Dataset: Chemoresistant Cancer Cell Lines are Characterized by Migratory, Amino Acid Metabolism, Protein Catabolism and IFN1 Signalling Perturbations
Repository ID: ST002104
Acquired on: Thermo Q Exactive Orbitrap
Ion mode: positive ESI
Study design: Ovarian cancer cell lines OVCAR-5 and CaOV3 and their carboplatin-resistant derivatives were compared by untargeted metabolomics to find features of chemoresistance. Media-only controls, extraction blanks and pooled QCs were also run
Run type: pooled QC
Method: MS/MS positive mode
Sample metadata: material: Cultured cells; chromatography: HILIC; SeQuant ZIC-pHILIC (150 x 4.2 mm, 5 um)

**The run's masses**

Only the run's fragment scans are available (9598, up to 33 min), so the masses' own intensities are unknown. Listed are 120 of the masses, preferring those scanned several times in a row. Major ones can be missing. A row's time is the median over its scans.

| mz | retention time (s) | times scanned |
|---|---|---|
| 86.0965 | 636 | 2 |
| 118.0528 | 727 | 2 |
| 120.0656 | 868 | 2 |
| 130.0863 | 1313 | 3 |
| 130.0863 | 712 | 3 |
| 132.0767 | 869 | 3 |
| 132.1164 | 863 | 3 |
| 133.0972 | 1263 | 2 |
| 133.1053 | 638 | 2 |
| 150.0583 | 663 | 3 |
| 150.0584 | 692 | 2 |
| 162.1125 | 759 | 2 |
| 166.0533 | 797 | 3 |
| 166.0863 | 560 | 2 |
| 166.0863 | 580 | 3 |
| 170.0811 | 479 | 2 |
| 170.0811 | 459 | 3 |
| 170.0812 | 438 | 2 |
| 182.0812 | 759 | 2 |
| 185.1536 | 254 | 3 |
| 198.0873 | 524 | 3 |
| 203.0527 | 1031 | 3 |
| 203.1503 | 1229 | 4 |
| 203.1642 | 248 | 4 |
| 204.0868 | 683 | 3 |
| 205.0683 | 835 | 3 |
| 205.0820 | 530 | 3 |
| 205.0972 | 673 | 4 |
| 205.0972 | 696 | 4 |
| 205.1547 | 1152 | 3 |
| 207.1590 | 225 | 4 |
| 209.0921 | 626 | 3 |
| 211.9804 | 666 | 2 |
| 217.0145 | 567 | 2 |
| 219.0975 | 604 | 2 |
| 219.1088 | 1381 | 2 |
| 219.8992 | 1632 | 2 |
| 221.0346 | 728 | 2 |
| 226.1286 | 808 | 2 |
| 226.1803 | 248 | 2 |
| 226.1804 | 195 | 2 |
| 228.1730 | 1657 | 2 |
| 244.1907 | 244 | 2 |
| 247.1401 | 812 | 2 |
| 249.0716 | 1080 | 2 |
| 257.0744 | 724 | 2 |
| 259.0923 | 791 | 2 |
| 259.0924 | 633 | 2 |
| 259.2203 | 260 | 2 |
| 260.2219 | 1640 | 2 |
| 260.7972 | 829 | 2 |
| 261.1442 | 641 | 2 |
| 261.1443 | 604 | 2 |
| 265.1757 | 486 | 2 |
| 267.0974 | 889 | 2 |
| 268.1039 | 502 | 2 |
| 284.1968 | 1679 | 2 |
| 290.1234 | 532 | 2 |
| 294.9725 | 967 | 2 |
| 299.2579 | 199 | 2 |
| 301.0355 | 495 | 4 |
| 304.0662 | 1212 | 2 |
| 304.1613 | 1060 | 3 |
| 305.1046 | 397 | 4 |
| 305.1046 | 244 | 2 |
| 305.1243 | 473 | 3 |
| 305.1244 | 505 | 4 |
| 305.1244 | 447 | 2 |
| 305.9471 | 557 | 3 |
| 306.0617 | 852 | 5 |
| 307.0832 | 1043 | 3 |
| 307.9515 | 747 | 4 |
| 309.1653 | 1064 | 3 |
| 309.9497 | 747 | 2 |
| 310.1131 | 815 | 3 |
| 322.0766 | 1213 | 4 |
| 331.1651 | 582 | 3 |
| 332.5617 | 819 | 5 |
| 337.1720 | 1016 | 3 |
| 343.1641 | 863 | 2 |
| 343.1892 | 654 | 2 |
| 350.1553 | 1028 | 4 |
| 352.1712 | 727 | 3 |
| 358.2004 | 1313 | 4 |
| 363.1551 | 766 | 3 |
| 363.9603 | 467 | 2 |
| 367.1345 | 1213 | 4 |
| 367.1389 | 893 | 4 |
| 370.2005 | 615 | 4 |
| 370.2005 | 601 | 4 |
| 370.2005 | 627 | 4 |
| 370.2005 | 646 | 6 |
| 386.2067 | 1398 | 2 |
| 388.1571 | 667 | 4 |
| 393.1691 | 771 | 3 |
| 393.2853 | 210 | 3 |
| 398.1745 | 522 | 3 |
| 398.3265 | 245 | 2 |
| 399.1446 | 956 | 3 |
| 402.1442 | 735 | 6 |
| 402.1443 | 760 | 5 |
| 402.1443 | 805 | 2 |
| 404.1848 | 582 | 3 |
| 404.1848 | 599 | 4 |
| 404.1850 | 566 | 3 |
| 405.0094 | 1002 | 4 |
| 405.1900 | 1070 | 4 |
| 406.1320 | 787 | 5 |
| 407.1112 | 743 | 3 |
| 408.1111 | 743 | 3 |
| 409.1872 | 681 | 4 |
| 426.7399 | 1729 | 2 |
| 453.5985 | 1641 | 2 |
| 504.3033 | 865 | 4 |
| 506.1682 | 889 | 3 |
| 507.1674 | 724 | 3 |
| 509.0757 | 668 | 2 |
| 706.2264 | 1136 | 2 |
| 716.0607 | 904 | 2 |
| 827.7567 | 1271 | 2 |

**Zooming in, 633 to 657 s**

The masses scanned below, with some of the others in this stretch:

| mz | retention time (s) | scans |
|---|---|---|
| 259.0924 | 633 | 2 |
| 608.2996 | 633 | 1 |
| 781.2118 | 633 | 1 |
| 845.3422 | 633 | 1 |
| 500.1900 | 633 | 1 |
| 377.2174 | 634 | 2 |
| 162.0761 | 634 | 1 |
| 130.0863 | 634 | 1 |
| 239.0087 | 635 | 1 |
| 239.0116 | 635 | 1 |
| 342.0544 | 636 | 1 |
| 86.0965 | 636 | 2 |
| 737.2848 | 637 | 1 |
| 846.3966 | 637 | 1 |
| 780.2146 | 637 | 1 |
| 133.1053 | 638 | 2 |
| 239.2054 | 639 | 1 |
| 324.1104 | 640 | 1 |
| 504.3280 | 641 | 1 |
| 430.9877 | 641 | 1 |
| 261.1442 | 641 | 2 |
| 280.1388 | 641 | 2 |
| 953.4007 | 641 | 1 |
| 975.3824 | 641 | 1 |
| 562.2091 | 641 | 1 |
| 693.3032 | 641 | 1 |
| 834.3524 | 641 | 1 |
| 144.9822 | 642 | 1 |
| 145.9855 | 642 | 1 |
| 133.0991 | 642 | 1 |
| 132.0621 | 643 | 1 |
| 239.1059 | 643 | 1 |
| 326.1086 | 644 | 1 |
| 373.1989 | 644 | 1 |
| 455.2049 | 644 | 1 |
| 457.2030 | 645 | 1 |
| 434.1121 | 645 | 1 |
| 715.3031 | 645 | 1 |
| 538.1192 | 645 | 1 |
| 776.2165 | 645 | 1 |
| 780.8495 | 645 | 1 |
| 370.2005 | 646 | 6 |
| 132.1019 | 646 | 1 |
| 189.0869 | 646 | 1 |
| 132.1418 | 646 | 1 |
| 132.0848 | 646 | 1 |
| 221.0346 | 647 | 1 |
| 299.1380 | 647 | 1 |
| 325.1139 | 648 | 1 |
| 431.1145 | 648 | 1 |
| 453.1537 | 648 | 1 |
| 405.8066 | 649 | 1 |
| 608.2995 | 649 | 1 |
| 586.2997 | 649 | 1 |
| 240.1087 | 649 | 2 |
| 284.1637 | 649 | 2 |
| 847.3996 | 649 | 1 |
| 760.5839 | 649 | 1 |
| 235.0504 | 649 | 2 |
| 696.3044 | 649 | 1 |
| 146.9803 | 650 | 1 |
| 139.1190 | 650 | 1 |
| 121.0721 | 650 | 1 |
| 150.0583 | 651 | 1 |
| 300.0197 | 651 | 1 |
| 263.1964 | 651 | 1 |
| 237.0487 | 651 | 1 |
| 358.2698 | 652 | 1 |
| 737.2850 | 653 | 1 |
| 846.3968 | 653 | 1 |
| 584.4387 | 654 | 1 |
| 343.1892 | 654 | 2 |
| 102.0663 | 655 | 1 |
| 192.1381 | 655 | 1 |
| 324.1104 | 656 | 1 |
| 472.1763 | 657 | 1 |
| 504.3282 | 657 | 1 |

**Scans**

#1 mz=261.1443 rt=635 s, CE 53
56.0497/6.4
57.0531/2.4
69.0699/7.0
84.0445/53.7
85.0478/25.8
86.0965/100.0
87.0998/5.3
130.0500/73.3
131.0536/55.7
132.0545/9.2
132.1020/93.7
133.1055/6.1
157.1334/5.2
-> [M+H]+ of C11H20N2O5; a weak lead is gamma-Glutamylleucine, CC(C)CC(NC(=O)CCC(N)C(=O)O)C(=O)O or something close to it. Class: Carboxylic acids and derivatives. The spectrum may be mixed.
Peak assignments: 56.0497: C3H6N+ | 69.0699: C5H9+ | 84.0445: C4H6NO+ | 86.0965: C5H12N+ | 130.0500: C5H8NO3+ | 132.1020: C6H14NO2+ | 157.1334: C8H17N2O+

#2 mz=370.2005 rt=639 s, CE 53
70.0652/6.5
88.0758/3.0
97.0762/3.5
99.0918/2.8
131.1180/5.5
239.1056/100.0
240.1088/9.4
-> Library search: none. Tentative formulas, best first: C16H29N5O3P+ 0.10. By mass alone: 131.1180 C6H15N2O+, 70.0652 C4H8N+.

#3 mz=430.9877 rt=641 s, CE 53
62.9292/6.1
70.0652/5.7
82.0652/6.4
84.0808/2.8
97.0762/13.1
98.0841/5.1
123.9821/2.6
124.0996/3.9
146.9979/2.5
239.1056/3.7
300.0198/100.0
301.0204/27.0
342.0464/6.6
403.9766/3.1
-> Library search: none. Formula: undetermined. By mass alone: 97.0762 C5H9N2+, 82.0652 C5H8N+, 70.0652 C4H8N+. The spectrum may be mixed.

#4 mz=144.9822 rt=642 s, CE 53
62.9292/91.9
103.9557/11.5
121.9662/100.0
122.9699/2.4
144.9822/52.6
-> Reads as inorganic or metal-containing ion.

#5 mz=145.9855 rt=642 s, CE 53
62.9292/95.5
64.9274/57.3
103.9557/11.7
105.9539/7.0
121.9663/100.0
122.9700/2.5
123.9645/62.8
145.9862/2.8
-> Reads as inorganic or metal-containing ion.

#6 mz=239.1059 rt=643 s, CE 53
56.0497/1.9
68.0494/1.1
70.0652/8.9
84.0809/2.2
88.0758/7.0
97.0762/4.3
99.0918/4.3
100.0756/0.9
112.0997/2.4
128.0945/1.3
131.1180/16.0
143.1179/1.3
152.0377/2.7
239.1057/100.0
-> 4-(2-Hydroxyethyl)-1-piperazineethanesulfonic acid, C8H18N2O4S, [M+H]+, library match (level 2). SMILES O=S(=O)(O)CCN1CCN(CCO)CC1 Isomers are not excluded.
Peak assignments: 70.0652: C4H8N+ | 84.0809: C5H10N+ | 88.0758: C4H10NO+ | 97.0762: C5H9N2+ | 99.0918: C5H11N2+ | 100.0756: C5H10NO+ | 131.1180: C6H15N2O+ (*N1CCN(CCO)CC1) | 143.1179: C7H15N2O+ (*CN1CCN(CCO)CC1) | 152.0377: C4H10NO3S+ (C4H9NO lost) | 239.1057: C8H19N2O4S+ precursor

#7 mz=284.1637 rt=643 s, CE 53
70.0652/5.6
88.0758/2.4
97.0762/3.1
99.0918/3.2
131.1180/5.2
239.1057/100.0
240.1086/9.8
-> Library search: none. Tentative formulas, best first: C10H26N3O4S+ 0.89. Top candidate: [M+H]+ of C10H25N3O4S. If C10H26N3O4S+: assigned ions: 239.1057 C8H19N2O4S+, 131.1180 C6H15N2O+, 70.0652 C4H8N+. Neutral losses: C2H7N to 239.1057.

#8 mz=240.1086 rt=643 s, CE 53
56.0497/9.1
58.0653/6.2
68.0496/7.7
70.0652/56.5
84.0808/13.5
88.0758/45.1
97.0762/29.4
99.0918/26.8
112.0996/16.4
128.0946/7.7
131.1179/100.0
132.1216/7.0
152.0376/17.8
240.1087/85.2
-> Likely 4-(2-Hydroxyethyl)-1-piperazineethanesulfonic acid, O=S(=O)(O)CCN1CCN(CCO)CC1 (C8H18N2O4S, [M+H]+). Class: Diazinanes. What was isolated is the M+1 isotope of that ion.

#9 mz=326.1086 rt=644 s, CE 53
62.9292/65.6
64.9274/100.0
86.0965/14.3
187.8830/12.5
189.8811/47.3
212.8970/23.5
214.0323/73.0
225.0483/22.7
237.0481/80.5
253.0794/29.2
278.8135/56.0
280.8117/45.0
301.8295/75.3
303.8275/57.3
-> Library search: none. Formula: undetermined. By mass alone: 86.0965 C5H12N+.

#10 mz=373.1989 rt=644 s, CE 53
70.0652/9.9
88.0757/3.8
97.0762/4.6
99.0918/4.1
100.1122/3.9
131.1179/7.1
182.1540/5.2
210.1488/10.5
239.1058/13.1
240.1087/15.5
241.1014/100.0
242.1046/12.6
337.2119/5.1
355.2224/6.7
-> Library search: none. Formula: undetermined. By mass alone: 131.1179 C6H15N2O+, 70.0652 C4H8N+. The spectrum may be mixed.

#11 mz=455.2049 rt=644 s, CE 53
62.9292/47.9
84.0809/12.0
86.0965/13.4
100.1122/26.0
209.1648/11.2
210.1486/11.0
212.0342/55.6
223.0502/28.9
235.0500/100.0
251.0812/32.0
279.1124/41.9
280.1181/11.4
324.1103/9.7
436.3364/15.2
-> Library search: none. Formula: undetermined. By mass alone: 100.1122 C6H14N+, 86.0965 C5H12N+, 84.0809 C5H10N+.

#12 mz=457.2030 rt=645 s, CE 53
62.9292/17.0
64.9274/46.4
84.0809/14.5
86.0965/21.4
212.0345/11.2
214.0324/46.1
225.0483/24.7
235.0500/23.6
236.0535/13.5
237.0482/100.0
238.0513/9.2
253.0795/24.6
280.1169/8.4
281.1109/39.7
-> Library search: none. Formula: undetermined. By mass alone: 86.0965 C5H12N+, 84.0809 C5H10N+.

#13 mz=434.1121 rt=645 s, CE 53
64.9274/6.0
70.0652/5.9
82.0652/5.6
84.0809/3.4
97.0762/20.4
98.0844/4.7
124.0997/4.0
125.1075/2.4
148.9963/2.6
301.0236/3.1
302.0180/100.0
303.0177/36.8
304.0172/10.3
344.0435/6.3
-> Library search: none. Formula: undetermined. By mass alone: 97.0762 C5H9N2+, 82.0652 C5H8N+, 70.0652 C4H8N+.

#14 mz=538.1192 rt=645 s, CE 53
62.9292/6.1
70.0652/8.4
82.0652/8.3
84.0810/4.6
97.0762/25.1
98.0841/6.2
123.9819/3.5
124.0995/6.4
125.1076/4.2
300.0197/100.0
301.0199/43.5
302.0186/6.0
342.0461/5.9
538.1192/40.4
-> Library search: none. Formula: undetermined. By mass alone: 97.0762 C5H9N2+, 82.0652 C5H8N+, 70.0652 C4H8N+.

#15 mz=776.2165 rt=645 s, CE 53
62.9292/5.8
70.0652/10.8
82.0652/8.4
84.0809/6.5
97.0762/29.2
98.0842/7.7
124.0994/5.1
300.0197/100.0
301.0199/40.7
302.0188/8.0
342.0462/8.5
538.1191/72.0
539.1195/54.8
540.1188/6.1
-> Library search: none. Formula: undetermined. By mass alone: 97.0762 C5H9N2+, 84.0809 C5H10N+, 82.0652 C5H8N+, 70.0652 C4H8N+.

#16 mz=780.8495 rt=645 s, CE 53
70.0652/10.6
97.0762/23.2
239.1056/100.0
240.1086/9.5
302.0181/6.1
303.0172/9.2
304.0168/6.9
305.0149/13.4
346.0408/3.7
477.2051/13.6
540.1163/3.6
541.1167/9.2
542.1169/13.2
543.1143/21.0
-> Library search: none. Formula: undetermined. By mass alone: 97.0762 C5H9N2+, 70.0652 C4H8N+. The spectrum may be mixed.

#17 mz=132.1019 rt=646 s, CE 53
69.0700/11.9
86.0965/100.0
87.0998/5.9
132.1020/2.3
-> [M+H]+ of C6H13NO2; probably Isoleucine, CCC(C)C(N)C(=O)O or a near isomer. Class: Carboxylic acids and derivatives.
Peak assignments: 69.0700: C5H9+ (CH5NO2 lost) | 86.0965: C5H12N+ (CH2O2 lost) | 132.1020: C6H14NO2+ precursor

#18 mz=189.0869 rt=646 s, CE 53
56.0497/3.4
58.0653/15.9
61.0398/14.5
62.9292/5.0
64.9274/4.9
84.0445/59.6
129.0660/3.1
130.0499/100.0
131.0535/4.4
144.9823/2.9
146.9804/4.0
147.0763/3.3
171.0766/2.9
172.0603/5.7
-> Likely Aceglutamide, CC(=O)NC(CCC(N)=O)C(=O)O (C7H12N2O4, [M+H]+). Class: Carboxylic acids and derivatives.
Peak assignments: 58.0653: C3H8N+ | 84.0445: C4H6NO+ | 130.0499: C5H8NO3+ (C2H5NO lost) | 172.0603: C7H10NO4+ (NH3 lost)
Possible structures for C7H12N2O4 [M+H]+ (probability): Aceglutamide, CC(=O)NC(CCC(N)=O)C(=O)O, p=0.76 | other, p=0.24

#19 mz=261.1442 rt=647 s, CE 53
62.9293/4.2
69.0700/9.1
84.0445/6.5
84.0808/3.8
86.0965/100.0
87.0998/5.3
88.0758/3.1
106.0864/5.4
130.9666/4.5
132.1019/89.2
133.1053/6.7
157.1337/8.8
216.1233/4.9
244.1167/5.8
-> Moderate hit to gamma-Glutamylleucine, CC(C)CC(N=C(O)CCC(N)C(=O)O)C(=O)O; C11H20N2O5 as [M+H]+. The formula is firmer than the structure.
Peak assignments: 84.0445: C4H6NO+ | 86.0965: C5H12N+ | 132.1019: C6H14NO2+

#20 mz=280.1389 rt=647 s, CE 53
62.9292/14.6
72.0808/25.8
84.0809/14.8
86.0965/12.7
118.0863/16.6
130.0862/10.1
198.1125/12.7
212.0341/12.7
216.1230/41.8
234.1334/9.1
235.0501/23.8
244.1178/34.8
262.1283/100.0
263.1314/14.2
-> Likely formula C11H21NO7 ([M+H]+, ion C11H22NO7+). Class: Carboxylic acids and derivatives.
Peak assignments: 72.0808: C4H10N+ | 84.0809: C5H10N+ | 86.0965: C5H12N+ | 118.0863: C5H12NO2+ | 130.0862: C6H12NO2+ | 198.1125: C10H16NO3+ | 216.1230: C10H18NO4+ (CH2O2 + H2O lost) | 234.1334: C10H20NO5+ (CH2O2 lost) | 244.1178: C11H18NO5+ (2 H2O lost) | 262.1283: C11H20NO6+ (H2O lost)
Possible structures for C11H21NO7 [M+H]+ (probability): N-(1-Deoxy-1-fructosyl)valine, CC(C)C(NCC1(O)OC(CO)C(O)C1O)C(=O)O, p=0.15 | CC(C)C(NCC(=O)C(O)C(O)C(O)CO)C(=O)O, p=0.08 | N-(1-deoxy-fructopyranos-1-yl)-valine betaine, CC(C)C(NCC1(O)OCC(O)C(O)C1O)C(=O)O, p=0.07 | other, p=0.70

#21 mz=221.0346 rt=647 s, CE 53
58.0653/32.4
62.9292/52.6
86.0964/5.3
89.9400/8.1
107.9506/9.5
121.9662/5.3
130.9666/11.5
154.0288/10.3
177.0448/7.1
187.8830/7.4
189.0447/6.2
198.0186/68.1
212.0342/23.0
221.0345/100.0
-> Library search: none. Formula: undetermined. Neutral losses: CO2 to 177.0448. By mass alone: 58.0653 C3H8N+.

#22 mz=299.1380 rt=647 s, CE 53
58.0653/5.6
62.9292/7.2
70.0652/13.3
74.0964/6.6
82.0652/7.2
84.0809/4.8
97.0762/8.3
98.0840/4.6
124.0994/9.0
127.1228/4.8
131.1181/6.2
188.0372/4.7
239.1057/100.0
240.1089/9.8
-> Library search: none. Formula: undetermined. By mass alone: 131.1181 C6H15N2O+, 97.0762 C5H9N2+, 82.0652 C5H8N+, 74.0964 C4H12N+, 70.0652 C4H8N+, 58.0653 C3H8N+.

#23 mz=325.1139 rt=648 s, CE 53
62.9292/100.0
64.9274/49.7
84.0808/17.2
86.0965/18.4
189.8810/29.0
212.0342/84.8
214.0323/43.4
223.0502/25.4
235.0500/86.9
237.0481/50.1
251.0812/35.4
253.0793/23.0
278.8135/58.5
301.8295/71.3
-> Reads as metal adduct ion. The spectrum may be mixed.

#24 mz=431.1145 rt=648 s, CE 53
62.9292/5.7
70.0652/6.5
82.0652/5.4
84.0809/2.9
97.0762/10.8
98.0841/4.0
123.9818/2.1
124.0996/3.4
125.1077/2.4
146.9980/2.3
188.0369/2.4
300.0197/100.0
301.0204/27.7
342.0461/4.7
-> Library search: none. Formula: undetermined. By mass alone: 97.0762 C5H9N2+, 82.0652 C5H8N+, 70.0652 C4H8N+.

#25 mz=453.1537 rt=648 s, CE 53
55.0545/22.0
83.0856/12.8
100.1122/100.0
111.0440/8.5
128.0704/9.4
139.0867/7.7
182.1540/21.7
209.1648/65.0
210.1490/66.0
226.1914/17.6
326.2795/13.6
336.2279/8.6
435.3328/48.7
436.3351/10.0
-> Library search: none. Tentative formulas, best first: C20H26ClN4O6+ 0.15. By mass alone: 139.0867 C7H11N2O+, 128.0704 C6H10NO2+, 111.0440 C6H7O2+, 100.1122 C6H14N+, 83.0856 C6H11+, 55.0545 C4H7+. The spectrum may be mixed.

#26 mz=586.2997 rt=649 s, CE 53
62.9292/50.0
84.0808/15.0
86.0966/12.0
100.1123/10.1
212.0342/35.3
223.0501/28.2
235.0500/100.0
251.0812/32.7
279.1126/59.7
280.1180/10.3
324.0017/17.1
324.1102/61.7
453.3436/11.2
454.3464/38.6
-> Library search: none. Formula: undetermined. By mass alone: 100.1123 C6H14N+, 86.0966 C5H12N+, 84.0808 C5H10N+.

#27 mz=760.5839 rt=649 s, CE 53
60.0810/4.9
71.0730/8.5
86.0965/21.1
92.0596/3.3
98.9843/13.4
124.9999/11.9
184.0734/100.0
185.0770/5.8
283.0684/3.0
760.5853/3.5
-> Level 3: PC 34:1 | C42H82NO8P | [M+H]+. Sum composition; the individual chains are not resolved.
Peak assignments: 60.0810: C3H10N+ | 86.0965: C5H12N+ | 98.9843: H4O4P+ | 124.9999: C2H6O4P+ | 184.0734: C5H15NO4P+ | 760.5853: C42H83NO8P+ precursor

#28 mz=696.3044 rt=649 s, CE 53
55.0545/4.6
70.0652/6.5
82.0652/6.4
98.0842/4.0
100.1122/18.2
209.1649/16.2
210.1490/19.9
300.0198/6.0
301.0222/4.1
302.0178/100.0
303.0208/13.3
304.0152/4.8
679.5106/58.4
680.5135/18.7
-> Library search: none. Formula: undetermined. By mass alone: 100.1122 C6H14N+, 82.0652 C5H8N+, 70.0652 C4H8N+. The spectrum may be mixed.

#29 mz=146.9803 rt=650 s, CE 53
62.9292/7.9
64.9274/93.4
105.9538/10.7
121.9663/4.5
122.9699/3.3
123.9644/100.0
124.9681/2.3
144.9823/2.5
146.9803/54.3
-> Reads as inorganic or metal-containing ion.

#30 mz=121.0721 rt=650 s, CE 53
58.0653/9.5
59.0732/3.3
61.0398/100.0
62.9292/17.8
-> Composition C2H9N4O2+; not identified further.

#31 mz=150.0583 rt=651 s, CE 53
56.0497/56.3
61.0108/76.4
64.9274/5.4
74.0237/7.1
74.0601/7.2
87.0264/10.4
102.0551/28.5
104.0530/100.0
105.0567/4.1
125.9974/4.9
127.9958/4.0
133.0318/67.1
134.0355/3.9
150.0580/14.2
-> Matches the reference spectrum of Methionine. Formula C5H11NO2S, ion [M+H]+, structure CSCCC(N)C(=O)O. Stereochemistry is not determined. Class: Organic acids and derivatives > Carboxylic acids and derivatives.
Peak assignments: 56.0497: C3H6N+ (C2H6O2S lost) | 61.0108: C2H5S+ (C3H7NO2 lost) | 74.0237: C2H4NO2+ (C3H8S lost) | 74.0601: C3H8NO+ (C2H4OS lost) | 87.0264: C4H7S+ (CH5NO2 lost) | 102.0551: C4H8NO2+ (CH4S lost) | 104.0530: C4H10NS+ (CH2O2 lost) | 133.0318: C5H9O2S+ (NH3 lost) | 150.0580: C5H12NO2S+ precursor

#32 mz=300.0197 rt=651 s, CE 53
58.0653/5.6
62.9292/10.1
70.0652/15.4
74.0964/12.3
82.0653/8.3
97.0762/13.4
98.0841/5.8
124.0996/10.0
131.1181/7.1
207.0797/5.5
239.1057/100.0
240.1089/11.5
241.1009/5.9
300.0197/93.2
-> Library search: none. Formula: undetermined. By mass alone: 97.0762 C5H9N2+, 82.0653 C5H8N+, 74.0964 C4H12N+, 70.0652 C4H8N+, 58.0653 C3H8N+.

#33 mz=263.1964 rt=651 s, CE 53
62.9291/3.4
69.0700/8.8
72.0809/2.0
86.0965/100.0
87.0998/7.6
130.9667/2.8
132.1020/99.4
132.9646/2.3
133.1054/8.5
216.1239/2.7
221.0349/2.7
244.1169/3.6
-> Composition C12H27N2O4+; not identified further. Class: Carboxylic acids and derivatives.
Peak assignments: 69.0700: C5H9+ | 86.0965: C5H12N+ | 132.1020: C6H14NO2+

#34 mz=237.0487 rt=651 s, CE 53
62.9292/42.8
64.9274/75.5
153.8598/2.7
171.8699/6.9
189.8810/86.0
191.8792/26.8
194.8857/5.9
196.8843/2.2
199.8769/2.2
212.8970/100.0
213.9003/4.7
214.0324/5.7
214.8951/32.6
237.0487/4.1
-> Reads as inorganic or metal-containing ion. The spectrum may be mixed.

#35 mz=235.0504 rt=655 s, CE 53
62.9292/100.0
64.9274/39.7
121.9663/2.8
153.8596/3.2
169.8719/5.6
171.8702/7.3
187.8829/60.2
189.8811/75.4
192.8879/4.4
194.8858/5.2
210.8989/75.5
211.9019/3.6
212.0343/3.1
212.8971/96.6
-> Reads as inorganic or metal-containing ion. The spectrum may be mixed.

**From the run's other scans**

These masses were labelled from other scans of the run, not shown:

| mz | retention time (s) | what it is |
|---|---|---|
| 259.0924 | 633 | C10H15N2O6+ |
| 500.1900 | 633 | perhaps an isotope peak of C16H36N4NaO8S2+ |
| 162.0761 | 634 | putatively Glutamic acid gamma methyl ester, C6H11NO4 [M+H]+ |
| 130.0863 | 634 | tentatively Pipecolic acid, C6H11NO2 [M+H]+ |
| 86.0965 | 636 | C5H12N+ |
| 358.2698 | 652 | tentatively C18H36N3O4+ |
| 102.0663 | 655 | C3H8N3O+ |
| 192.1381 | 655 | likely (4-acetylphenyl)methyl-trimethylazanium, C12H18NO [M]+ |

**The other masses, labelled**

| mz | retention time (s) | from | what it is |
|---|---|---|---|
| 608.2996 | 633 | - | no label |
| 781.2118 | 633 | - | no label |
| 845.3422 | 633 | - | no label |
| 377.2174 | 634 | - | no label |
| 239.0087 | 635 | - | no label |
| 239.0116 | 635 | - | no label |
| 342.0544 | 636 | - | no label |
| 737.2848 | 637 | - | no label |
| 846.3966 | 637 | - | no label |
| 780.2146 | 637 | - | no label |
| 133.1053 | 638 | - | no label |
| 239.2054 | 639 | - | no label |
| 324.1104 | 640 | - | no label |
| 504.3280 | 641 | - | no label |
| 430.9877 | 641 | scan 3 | no label |
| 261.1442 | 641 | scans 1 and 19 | tentatively gamma-Glutamylleucine or an isomer, C11H20N2O5 [M+H]+ (the spectrum may be mixed) |
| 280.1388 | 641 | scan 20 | probably C11H21NO7 [M+H]+ |
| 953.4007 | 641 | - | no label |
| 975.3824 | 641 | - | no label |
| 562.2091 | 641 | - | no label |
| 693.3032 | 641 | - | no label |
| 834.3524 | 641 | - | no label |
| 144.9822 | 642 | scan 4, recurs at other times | probably an inorganic or metal-containing ion (perhaps background, or a peak's tail) |
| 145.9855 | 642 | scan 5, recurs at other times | probably an inorganic or metal-containing ion (perhaps background, or a peak's tail) |
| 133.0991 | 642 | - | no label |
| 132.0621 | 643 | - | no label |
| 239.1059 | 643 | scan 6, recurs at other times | putatively 4-(2-Hydroxyethyl)-1-piperazineethanesulfonic acid, C8H18N2O4S [M+H]+, usually a lab contaminant (perhaps background, or a peak's tail) |
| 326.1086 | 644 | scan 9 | no label |
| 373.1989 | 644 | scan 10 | no label |
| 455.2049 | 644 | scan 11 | no label |
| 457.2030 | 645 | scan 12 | no label |
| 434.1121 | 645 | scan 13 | no label |
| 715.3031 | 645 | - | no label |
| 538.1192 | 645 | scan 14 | no label |
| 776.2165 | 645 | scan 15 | no label |
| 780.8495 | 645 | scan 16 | no label |
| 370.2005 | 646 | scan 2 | no label |
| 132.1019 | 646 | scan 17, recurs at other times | likely Isoleucine or an isomer, C6H13NO2 [M+H]+ (perhaps background, or a peak's tail) |
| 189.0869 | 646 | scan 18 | likely Aceglutamide, C7H12N2O4 [M+H]+ |
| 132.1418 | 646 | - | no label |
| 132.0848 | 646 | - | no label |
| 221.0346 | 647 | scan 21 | no label |
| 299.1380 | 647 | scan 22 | no label |
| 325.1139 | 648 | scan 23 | probably a metal adduct ion |
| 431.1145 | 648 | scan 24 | no label |
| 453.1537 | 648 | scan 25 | no label |
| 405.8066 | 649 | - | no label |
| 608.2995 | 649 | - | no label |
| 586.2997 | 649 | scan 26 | no label |
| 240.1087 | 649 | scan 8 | perhaps an isotope peak of C8H19N2O4S+ |
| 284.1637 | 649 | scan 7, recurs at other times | no label (perhaps background, or a peak's tail) |
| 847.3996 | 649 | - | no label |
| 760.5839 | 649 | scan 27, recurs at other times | PC 34:1, C42H82NO8P [M+H]+ (perhaps background, or a peak's tail) |
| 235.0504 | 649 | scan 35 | probably an inorganic or metal-containing ion |
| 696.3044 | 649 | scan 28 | no label |
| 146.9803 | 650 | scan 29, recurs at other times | probably an inorganic or metal-containing ion (perhaps background, or a peak's tail) |
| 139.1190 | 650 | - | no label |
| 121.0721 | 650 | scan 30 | C2H9N4O2+ |
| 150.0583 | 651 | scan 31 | putatively Methionine, C5H11NO2S [M+H]+ |
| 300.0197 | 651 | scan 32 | no label |
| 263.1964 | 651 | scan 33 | C12H27N2O4+ |
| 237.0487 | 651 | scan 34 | probably an inorganic or metal-containing ion |
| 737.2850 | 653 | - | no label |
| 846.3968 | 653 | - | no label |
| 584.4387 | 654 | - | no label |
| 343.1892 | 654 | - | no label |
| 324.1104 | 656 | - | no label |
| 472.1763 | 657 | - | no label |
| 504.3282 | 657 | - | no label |